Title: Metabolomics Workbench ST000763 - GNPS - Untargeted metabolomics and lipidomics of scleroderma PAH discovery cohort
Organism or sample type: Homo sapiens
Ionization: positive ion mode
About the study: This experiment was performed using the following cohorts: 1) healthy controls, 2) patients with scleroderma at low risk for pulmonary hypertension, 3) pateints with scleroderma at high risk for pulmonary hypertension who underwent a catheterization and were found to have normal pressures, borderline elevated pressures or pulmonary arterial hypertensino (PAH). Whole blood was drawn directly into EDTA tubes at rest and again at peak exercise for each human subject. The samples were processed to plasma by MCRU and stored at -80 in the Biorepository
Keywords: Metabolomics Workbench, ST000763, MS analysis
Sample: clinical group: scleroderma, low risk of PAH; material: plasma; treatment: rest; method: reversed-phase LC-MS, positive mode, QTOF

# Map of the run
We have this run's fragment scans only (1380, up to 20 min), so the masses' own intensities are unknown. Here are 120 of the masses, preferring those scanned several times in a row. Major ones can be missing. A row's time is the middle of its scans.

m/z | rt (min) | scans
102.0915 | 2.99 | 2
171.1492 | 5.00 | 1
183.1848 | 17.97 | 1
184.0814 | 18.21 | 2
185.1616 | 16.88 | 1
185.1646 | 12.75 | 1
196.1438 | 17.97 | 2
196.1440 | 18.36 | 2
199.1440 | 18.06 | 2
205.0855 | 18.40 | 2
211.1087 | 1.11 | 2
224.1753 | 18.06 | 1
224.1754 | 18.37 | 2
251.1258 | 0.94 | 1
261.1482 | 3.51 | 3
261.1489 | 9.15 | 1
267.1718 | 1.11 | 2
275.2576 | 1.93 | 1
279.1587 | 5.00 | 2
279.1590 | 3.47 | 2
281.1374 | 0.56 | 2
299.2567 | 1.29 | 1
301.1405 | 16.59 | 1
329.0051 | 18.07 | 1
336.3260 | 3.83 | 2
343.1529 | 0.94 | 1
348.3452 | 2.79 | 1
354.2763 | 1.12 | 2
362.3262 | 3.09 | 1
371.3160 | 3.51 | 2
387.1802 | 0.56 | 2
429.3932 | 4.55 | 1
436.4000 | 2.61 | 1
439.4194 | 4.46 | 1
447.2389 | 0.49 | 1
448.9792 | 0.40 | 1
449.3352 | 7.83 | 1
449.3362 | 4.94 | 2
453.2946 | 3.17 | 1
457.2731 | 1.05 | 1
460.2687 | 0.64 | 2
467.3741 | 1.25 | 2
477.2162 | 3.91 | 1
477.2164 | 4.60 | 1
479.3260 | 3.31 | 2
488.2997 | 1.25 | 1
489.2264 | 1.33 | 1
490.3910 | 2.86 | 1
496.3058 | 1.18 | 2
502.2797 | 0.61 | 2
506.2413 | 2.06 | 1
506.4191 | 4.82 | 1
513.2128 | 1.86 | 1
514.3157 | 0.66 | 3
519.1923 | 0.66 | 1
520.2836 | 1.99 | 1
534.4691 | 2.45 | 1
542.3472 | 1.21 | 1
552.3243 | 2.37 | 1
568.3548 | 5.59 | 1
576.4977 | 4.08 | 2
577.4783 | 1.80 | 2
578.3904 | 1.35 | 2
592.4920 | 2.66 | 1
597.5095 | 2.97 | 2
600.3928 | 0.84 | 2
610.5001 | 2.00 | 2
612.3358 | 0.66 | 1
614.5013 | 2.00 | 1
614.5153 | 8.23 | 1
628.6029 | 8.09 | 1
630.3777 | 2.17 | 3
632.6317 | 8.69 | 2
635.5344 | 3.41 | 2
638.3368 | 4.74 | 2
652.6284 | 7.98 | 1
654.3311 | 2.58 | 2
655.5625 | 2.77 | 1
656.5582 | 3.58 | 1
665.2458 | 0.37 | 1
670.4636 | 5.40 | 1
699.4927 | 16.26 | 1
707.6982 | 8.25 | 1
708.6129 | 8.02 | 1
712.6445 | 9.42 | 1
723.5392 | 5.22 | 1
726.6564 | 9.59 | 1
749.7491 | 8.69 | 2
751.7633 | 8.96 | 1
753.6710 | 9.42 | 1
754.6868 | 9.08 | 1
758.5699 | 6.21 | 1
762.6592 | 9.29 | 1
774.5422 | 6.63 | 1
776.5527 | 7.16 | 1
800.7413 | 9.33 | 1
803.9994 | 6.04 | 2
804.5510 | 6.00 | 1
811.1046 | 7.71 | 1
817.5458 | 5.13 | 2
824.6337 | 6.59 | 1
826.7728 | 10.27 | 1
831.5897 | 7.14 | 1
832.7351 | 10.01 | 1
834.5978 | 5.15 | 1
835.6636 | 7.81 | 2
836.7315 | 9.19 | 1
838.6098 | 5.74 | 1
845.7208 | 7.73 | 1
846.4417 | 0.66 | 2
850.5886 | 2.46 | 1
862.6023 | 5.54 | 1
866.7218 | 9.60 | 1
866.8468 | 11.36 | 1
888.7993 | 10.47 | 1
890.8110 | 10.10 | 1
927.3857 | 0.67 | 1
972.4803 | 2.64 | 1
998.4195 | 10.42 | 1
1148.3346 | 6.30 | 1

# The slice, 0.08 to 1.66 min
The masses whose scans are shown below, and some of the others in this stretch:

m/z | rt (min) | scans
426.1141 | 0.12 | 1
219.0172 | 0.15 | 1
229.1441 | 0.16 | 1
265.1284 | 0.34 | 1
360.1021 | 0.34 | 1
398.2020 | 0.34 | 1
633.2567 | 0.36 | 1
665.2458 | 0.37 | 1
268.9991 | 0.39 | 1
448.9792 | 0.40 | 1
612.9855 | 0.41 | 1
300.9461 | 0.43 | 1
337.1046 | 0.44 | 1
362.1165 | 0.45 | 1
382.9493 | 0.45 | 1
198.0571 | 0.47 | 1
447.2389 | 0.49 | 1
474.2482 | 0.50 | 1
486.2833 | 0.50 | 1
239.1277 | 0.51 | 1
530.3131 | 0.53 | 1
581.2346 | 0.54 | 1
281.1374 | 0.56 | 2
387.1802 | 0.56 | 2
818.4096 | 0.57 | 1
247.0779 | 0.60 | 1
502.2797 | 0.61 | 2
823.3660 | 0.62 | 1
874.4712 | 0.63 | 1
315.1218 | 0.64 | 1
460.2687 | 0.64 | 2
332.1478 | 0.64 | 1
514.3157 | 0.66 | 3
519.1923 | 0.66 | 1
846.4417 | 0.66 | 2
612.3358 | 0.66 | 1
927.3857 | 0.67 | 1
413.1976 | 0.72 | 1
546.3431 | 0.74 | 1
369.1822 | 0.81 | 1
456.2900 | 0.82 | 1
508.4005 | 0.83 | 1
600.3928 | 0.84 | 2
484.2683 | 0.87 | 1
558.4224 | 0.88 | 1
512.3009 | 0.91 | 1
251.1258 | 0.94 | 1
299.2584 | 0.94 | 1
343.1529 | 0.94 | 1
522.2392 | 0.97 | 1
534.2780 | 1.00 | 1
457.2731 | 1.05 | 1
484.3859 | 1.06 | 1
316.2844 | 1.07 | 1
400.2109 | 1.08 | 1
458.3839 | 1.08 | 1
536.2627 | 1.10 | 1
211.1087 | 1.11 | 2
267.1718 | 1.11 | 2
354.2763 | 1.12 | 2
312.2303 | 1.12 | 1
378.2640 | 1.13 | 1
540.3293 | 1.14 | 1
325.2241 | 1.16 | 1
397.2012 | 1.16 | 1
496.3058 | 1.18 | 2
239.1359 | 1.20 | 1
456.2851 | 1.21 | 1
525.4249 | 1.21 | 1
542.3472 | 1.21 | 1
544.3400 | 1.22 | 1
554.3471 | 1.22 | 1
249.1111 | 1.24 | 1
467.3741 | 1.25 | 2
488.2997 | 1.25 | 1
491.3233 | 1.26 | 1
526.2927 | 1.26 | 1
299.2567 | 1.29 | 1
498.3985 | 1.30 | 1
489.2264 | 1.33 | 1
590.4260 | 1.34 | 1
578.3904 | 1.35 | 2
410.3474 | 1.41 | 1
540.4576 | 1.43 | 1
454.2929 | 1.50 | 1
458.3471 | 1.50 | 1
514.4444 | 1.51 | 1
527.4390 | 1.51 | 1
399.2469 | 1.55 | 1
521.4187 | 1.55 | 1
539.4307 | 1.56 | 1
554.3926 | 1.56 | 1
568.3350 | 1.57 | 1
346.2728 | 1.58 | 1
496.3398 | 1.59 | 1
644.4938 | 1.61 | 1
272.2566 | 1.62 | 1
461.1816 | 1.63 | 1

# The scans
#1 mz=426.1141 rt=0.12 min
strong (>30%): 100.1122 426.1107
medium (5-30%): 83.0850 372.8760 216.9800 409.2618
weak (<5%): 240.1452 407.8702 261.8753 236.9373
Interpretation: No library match. No confident formula. By mass alone: 100.1122 C6H14N+, 83.0850 C6H11+.

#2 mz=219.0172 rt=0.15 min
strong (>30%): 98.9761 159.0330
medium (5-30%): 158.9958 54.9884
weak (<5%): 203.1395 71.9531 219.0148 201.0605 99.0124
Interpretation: Reads as metal adduct ion.

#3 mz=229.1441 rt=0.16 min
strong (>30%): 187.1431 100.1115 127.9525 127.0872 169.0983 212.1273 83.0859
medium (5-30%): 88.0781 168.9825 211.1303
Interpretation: Ion formula probably C12H21O4+. The call may need more than this one scan.

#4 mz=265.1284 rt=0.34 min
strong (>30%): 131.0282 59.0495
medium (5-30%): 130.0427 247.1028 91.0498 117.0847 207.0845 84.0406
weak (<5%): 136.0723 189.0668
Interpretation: Ion formula probably C11H21O7+. Another ion of the same compound would help confirm this.

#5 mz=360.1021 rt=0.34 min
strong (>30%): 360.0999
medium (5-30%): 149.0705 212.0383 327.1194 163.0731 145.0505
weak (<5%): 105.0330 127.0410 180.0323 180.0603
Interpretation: Tentatively Omeprazole sulfide 5-carboxylic acid, COc1ccc2nc(SCc3ncc(C(=O)O)c(OC)c3C)[nH]c2c1 (C17H17N3O4S, [M+H]+).
Peak assignments: m/z 105.0330 C7H5O+ | m/z 127.0410 C9H5N+• | m/z 145.0505 C6H9O4+ | m/z 149.0705 C8H9N2O+ | m/z 163.0731 C8H9N3O+• | m/z 180.0323 C5H10NO4S+ | m/z 212.0383 C9H10NO3S+ | m/z 327.1194 C17H17N3O4+• | m/z 360.0999 C17H18N3O4S+ precursor
Possible structures for C17H17N3O4S [M+H]+ (probability): Omeprazole sulfide 5-carboxylic acid, COc1ccc2nc(SCc3ncc(C(=O)O)c(OC)c3C)[nH]c2c1, p=56% | COC(=O)c1c[nH]c(CSc2nc3ccc(OC)cc3[nH]2)c(C)c1=O (in silico), p=3% | other, p=41%

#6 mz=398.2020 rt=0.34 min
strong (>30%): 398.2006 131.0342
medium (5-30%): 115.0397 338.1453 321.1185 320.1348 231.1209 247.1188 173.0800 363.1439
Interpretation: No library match. No confident formula. By mass alone: 115.0397 C5H7O3+.

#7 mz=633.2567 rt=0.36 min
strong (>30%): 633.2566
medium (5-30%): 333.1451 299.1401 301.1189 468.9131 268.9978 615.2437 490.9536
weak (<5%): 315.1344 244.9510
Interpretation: Ion formula probably C33H37N4O9+. The call may need more than this one scan.
Peak assignments: m/z 299.1401 C17H19N2O3+ | m/z 301.1189 C16H17N2O4+ | m/z 315.1344 C17H19N2O4+ | m/z 333.1451 C17H21N2O5+ | m/z 615.2437 C33H35N4O8+ (H2O lost) | m/z 633.2566 C33H37N4O9+ precursor

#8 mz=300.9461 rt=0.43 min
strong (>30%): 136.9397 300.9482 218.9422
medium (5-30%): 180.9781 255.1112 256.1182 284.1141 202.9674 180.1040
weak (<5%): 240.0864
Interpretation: Reads as inorganic or metal-containing ion.

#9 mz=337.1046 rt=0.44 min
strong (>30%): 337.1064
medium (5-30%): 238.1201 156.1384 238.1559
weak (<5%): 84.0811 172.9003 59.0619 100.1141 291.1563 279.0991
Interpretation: Ion formula probably C18H18NaO5+. Another ion of the same compound would help confirm this.

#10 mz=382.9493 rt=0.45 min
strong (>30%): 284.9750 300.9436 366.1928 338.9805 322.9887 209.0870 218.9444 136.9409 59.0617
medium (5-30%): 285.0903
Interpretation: Reads as inorganic or metal-containing ion. A better scan would help confirm this.

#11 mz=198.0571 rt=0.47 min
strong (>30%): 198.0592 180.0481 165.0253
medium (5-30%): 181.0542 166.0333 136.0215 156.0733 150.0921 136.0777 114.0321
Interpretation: Ion formula probably C9H12NO2S+. The call may need more than this one scan.
Peak assignments: m/z 136.0215 C7H6NS+ (C2H6O2 lost) | m/z 150.0921 C9H12NO+ (OS lost) | m/z 165.0253 C8H7NOS+• | m/z 166.0333 C8H8NOS+ (CH4O lost) | m/z 180.0481 C9H10NOS+ (H2O lost) | m/z 198.0592 C9H12NO2S+ precursor

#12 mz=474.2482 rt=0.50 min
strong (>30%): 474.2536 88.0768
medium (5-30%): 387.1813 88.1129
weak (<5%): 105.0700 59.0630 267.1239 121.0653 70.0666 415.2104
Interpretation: Ion C27H32N5O3+, likely [M+H]+ of C27H31N5O3; structure open.

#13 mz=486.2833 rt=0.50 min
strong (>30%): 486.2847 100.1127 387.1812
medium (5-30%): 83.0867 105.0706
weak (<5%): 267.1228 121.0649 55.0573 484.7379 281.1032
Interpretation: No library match. Tentative formulas, best first: C28H40NO6+ 0.38. By mass alone: 105.0706 C8H9+, 100.1127 C6H14N+.

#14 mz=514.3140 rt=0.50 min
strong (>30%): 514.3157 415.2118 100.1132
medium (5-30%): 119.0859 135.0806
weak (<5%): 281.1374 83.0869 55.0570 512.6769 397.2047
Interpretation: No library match. Tentative formulas, best first: C30H44NO6+ 0.34. By mass alone: 119.0859 C9H11+, 100.1132 C6H14N+.

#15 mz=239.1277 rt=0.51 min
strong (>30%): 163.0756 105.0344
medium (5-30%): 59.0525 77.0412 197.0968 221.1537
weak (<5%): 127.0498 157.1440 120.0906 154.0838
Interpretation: Ion C13H19O4+, likely [M+H]+ of C13H18O4; structure open. Likely class: Benzene and substituted derivatives. A better scan would help confirm this.
Peak assignments: m/z 105.0344 C7H5O+ | m/z 163.0756 C10H11O2+ (C3H8O2 lost)

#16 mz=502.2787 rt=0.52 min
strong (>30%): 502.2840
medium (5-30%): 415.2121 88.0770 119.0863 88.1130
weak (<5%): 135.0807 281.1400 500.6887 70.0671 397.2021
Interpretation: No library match. No confident formula. By mass alone: 119.0863 C9H11+, 88.1130 C5H14N+.

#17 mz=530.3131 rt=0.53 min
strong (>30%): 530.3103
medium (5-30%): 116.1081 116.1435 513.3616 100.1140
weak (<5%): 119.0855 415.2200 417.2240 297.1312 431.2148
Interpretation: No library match. No confident formula. By mass alone: 119.0855 C9H11+, 116.1435 C7H18N+, 116.1081 C6H14NO+.

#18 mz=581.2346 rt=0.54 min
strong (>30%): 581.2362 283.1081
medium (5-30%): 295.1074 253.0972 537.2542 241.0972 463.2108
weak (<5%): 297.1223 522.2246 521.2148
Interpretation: Ion C33H33N4O6+, likely [M+H]+ of C33H32N4O6; structure open. Likely class: Tetrapyrroles and derivatives.
Peak assignments: m/z 241.0972 C14H13N2O2+ | m/z 253.0972 C15H13N2O2+ | m/z 283.1081 C16H15N2O3+ | m/z 295.1074 C17H15N2O3+ | m/z 297.1223 C17H17N2O3+ | m/z 521.2148 C31H29N4O4+ (C2H4O2 lost) | m/z 581.2362 C33H33N4O6+ precursor
Possible structures for C33H32N4O6 [M+H]+ (probability): C#CC1=C(C)C(=O)NC1=Cc1[nH]c(C=C2N=C(C=C3NC(=O)C(C=C)=C3C)C(C)=C2CCC(=O)O)c(CCC(=O)O)c1C (in silico), p=7% | C=CC1=C(C)C(=Cc2[nH]c(C=C3NC(=O)C(C=CC(=O)O)=C3C)c(C)c2C=C)N=C1C=C1NC(=O)C(CCC(=O)O)=C1C (in silico), p=3% | other, p=90%

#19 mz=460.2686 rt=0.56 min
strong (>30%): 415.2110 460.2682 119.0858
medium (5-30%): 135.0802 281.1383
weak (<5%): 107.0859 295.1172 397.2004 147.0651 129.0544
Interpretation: Ion formula probably C26H38NO6+.
Peak assignments: m/z 119.0858 C9H11+ | m/z 135.0802 C9H11O+ | m/z 281.1383 C15H21O5+ | m/z 415.2110 C24H31O6+ (C2H7N lost) | m/z 460.2682 C26H38NO6+ precursor

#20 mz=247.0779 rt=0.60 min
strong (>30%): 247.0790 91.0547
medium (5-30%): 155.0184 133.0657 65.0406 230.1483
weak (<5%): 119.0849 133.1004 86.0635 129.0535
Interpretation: Ion formula probably C14H15O2S+. Likely class: Benzene and substituted derivatives.
Peak assignments: m/z 91.0547 C7H7+ | m/z 119.0849 C9H11+ | m/z 133.0657 C9H9O+ | m/z 133.1004 C10H13+ | m/z 247.0790 C14H15O2S+ precursor
Possible structures for C14H14O2S [M+H]+ (probability): 1-methyl-4-(4-methylphenyl)sulfonylbenzene, Cc1ccc(S(=O)(=O)c2ccc(C)cc2)cc1, p=38% | other, p=62%

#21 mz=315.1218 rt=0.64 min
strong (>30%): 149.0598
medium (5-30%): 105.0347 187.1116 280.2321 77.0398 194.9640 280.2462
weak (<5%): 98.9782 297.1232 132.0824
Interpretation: Tentatively Diethylene glycol dibenzoate, O=C(OCCOCCOC(=O)c1ccccc1)c1ccccc1 (C18H18O5, [M+H]+). A better scan would help confirm this.
Peak assignments: m/z 149.0598 C9H9O2+ | m/z 187.1116 C13H15O+
Possible structures for C18H18O5 [M+H]+ (probability): Diethylene glycol dibenzoate, O=C(OCCOCCOC(=O)c1ccccc1)c1ccccc1, p=53% | other, p=47%

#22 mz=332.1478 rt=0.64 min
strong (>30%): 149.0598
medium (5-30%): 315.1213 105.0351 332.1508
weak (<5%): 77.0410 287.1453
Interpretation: Appears at about the same time as scan 21, and together they fit one molecule, C18H18O5, as [M+H]+ there and [M+NH4]+ here. [M+NH4]+ of C18H18O5, probably Diethylene glycol dibenzoate, O=C(OCCOCCOC(=O)c1ccccc1)c1ccccc1. Likely class: Benzene and substituted derivatives.
Peak assignments: m/z 149.0598 C9H9O2+ | m/z 315.1213 C18H19O5+ (NH3 lost) | m/z 332.1508 C18H22NO5+ precursor
Possible structures for C18H18O5 [M+NH4]+ (probability): Diethylene glycol dibenzoate, O=C(OCCOCCOC(=O)c1ccccc1)c1ccccc1, p=87% | other, p=13%

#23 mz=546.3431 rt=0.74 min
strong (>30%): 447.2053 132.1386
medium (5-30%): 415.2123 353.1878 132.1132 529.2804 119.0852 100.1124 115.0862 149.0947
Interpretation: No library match. No confident formula. By mass alone: 132.1386 C7H18NO+, 132.1132 C5H14N3O+, 119.0852 C9H11+, 115.0862 C5H11N2O+, 100.1124 C6H14N+.

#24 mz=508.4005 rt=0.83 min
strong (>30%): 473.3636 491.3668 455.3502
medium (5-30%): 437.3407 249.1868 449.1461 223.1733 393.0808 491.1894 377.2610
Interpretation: Ion formula probably C30H54NO5+. A better scan would help confirm this.
Peak assignments: m/z 437.3407 C30H45O2+ | m/z 455.3502 C30H47O3+ (2 H2O + NH3 lost) | m/z 473.3636 C30H49O4+ (H2O + NH3 lost)

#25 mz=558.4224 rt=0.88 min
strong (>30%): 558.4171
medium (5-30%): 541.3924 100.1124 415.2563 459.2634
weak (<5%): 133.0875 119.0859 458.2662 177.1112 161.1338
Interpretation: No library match. No confident formula. By mass alone: 119.0859 C9H11+, 100.1124 C6H14N+.

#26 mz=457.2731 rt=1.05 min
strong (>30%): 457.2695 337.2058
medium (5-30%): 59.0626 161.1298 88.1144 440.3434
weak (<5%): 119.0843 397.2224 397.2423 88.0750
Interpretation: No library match. No confident formula. By mass alone: 88.0750 C4H10NO+.

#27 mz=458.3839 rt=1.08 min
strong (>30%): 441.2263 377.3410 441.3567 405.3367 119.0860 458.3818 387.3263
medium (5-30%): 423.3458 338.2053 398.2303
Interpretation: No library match. No confident formula. Neutral losses: NH3 to 441.3567, H2O + NH3 to 423.3458. By mass alone: 119.0860 C9H11+.

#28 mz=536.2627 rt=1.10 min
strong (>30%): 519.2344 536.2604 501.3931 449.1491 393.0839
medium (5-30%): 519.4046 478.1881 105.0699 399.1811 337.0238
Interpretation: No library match. No confident formula. By mass alone: 105.0699 C8H9+.

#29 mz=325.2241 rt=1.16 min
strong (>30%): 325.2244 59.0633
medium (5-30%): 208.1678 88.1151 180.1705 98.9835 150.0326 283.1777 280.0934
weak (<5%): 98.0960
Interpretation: Ion formula C14H34N2O4P+; adduct and structure open. Another ion of the same compound would help confirm this.

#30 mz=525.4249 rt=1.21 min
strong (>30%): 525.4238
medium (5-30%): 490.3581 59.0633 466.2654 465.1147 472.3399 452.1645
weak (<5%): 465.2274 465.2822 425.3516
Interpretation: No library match. No confident formula.

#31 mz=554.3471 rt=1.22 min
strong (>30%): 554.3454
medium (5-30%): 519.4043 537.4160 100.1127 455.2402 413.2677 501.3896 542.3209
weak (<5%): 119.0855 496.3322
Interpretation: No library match. No confident formula. By mass alone: 119.0855 C9H11+, 100.1127 C6H14N+.

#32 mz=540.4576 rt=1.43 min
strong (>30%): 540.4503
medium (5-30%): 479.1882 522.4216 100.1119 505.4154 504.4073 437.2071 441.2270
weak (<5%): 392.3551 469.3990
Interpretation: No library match. No confident formula. By mass alone: 100.1119 C6H14N+.

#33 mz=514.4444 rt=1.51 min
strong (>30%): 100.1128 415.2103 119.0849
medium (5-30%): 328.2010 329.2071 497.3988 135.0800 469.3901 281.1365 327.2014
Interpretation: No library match. No confident formula. Neutral losses: C2H7N to 469.3901. By mass alone: 119.0849 C9H11+, 100.1128 C6H14N+.

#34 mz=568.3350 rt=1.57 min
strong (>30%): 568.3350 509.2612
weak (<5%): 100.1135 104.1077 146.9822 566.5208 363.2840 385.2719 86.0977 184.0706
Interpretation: Ion C28H52NNaO7P+, likely [M+Na]+ of C28H52NO7P; structure open. Likely class: Glycerophospholipids.
Peak assignments: m/z 104.1077 C5H14NO+ | m/z 146.9822 C2H5NaO4P+ | m/z 509.2612 C25H43NaO7P+ (C3H9N lost) | m/z 568.3350 C28H52NNaO7P+ precursor

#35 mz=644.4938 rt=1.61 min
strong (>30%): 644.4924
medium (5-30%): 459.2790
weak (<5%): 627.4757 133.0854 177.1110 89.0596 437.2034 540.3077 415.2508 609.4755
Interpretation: Tentatively CCCCCCCCCCCCOCCOCCOCCOCCOCCOCCOCCOCCOCCOCCO or a related isomer (C32H66O11, [M+NH4]+). Likely class: Organooxygen compounds.
Peak assignments: m/z 89.0596 C4H9O2+ | m/z 133.0854 C6H13O3+ | m/z 177.1110 C8H17O4+ | m/z 459.2790 C20H43O11+ | m/z 644.4924 C32H70NO11+ precursor
Possible structures for C32H66O11 [M+NH4]+ (probability): CCCCCCCCCCCCOCCOCCOCCOCCOCCOCCOCCOCCOCCOCCO, p=19% | CCCCCCCCCCC(C)OCCOCCOCCOCCOCCOCCOCCOCCOCCOCCO (in silico), p=3% | other, p=78%

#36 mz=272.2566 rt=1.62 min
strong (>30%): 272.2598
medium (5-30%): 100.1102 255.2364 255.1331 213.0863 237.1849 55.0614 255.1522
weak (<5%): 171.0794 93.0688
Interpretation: Ion formula C16H34NO2+; adduct and structure open. A better scan would help confirm this.

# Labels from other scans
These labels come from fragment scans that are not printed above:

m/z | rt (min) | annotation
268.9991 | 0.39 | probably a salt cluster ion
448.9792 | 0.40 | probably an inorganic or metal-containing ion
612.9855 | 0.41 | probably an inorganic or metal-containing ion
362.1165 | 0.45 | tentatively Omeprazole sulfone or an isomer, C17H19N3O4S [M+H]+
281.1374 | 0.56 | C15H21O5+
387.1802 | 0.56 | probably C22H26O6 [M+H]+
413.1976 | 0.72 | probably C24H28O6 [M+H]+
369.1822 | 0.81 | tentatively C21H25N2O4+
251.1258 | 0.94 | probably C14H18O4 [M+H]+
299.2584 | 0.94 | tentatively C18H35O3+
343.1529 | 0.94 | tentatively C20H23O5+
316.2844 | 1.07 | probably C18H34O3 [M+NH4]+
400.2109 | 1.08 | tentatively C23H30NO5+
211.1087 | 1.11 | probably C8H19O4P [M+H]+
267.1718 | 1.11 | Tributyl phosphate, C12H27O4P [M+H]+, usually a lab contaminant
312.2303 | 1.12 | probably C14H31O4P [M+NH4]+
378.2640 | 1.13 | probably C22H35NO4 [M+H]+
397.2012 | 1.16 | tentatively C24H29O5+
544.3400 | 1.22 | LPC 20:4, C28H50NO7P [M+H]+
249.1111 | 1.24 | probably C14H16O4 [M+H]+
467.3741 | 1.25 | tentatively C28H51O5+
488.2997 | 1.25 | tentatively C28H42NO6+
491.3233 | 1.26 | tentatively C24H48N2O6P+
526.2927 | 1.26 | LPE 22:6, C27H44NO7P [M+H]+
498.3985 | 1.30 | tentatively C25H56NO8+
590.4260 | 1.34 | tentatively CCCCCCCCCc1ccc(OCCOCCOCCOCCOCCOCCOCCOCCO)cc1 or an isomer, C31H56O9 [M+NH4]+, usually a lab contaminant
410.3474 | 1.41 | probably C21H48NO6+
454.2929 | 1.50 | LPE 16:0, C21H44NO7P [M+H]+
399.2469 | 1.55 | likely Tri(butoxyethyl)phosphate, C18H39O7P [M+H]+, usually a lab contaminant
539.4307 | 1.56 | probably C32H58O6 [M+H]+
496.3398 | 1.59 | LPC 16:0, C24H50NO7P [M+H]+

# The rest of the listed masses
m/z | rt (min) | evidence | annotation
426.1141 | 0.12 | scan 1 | unlabelled
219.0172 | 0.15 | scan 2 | probably a metal adduct ion
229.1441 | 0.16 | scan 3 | tentatively C12H21O4+
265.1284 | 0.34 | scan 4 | tentatively C11H21O7+
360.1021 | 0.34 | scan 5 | tentatively Omeprazole sulfide 5-carboxylic acid, C17H17N3O4S [M+H]+
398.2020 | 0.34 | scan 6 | unlabelled
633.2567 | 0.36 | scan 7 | tentatively C33H37N4O9+
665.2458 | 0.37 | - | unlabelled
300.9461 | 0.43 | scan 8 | probably an inorganic or metal-containing ion
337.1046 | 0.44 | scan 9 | tentatively C18H18NaO5+
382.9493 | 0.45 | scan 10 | probably an inorganic or metal-containing ion
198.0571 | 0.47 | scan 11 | tentatively C9H12NO2S+
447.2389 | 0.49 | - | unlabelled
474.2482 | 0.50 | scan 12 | probably C27H31N5O3 [M+H]+
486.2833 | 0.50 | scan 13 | unlabelled
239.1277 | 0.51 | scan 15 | probably C13H18O4 [M+H]+
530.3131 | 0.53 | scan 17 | unlabelled
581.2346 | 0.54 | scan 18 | probably C33H32N4O6 [M+H]+
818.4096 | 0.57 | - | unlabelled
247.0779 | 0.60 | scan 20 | tentatively C14H15O2S+
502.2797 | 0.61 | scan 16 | unlabelled
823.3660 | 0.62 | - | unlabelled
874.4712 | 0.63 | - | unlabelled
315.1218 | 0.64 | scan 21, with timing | probably [M+H]+ of the molecule that gives 332.1478 (likely Diethylene glycol dibenzoate), usually a lab contaminant
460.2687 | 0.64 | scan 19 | tentatively C26H38NO6+
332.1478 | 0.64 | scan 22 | likely Diethylene glycol dibenzoate, C18H18O5 [M+NH4]+, usually a lab contaminant
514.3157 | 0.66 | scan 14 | unlabelled
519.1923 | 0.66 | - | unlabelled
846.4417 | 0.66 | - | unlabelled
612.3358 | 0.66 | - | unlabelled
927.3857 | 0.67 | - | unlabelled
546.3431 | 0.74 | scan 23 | unlabelled
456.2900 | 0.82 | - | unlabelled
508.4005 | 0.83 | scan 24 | tentatively C30H54NO5+
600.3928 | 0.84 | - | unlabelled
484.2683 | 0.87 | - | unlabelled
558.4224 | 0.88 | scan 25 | unlabelled
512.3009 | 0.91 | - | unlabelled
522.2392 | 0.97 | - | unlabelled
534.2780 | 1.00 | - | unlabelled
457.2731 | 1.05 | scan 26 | unlabelled
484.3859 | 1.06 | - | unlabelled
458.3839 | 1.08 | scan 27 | unlabelled
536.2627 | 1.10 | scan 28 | unlabelled
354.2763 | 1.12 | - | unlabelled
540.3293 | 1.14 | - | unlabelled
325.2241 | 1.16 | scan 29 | probably C14H34N2O4P+
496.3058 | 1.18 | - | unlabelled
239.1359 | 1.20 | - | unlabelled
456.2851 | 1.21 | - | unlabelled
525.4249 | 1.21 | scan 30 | unlabelled
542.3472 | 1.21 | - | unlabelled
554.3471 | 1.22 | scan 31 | unlabelled
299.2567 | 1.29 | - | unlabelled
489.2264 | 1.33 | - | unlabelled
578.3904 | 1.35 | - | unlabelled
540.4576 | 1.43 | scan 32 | unlabelled
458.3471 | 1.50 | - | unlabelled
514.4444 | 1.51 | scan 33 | unlabelled
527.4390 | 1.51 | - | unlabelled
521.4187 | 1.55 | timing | probably [M+H-H2O]+ of the molecule that gives 539.4307 (C32H58O6)
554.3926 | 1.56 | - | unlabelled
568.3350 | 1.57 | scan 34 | probably C28H52NO7P [M+Na]+
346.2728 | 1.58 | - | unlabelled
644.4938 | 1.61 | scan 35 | tentatively CCCCCCCCCCCCOCCOCCOCCOCCOCCOCCOCCOCCOCCOCCO or an isomer, C32H66O11 [M+NH4]+, usually a lab contaminant
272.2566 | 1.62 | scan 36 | probably C16H34NO2+
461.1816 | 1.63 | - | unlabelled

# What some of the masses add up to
- At 0.64 min, 2 masses probably come from one molecule, likely Diethylene glycol dibenzoate (C18H18O5), usually a lab contaminant: 332.1478 [M+NH4]+ and 315.1218 [M+H]+.
- At 1.56 min, 2 masses probably come from one molecule, C32H58O6: 539.4307 [M+H]+ and 521.4187 [M+H-H2O]+.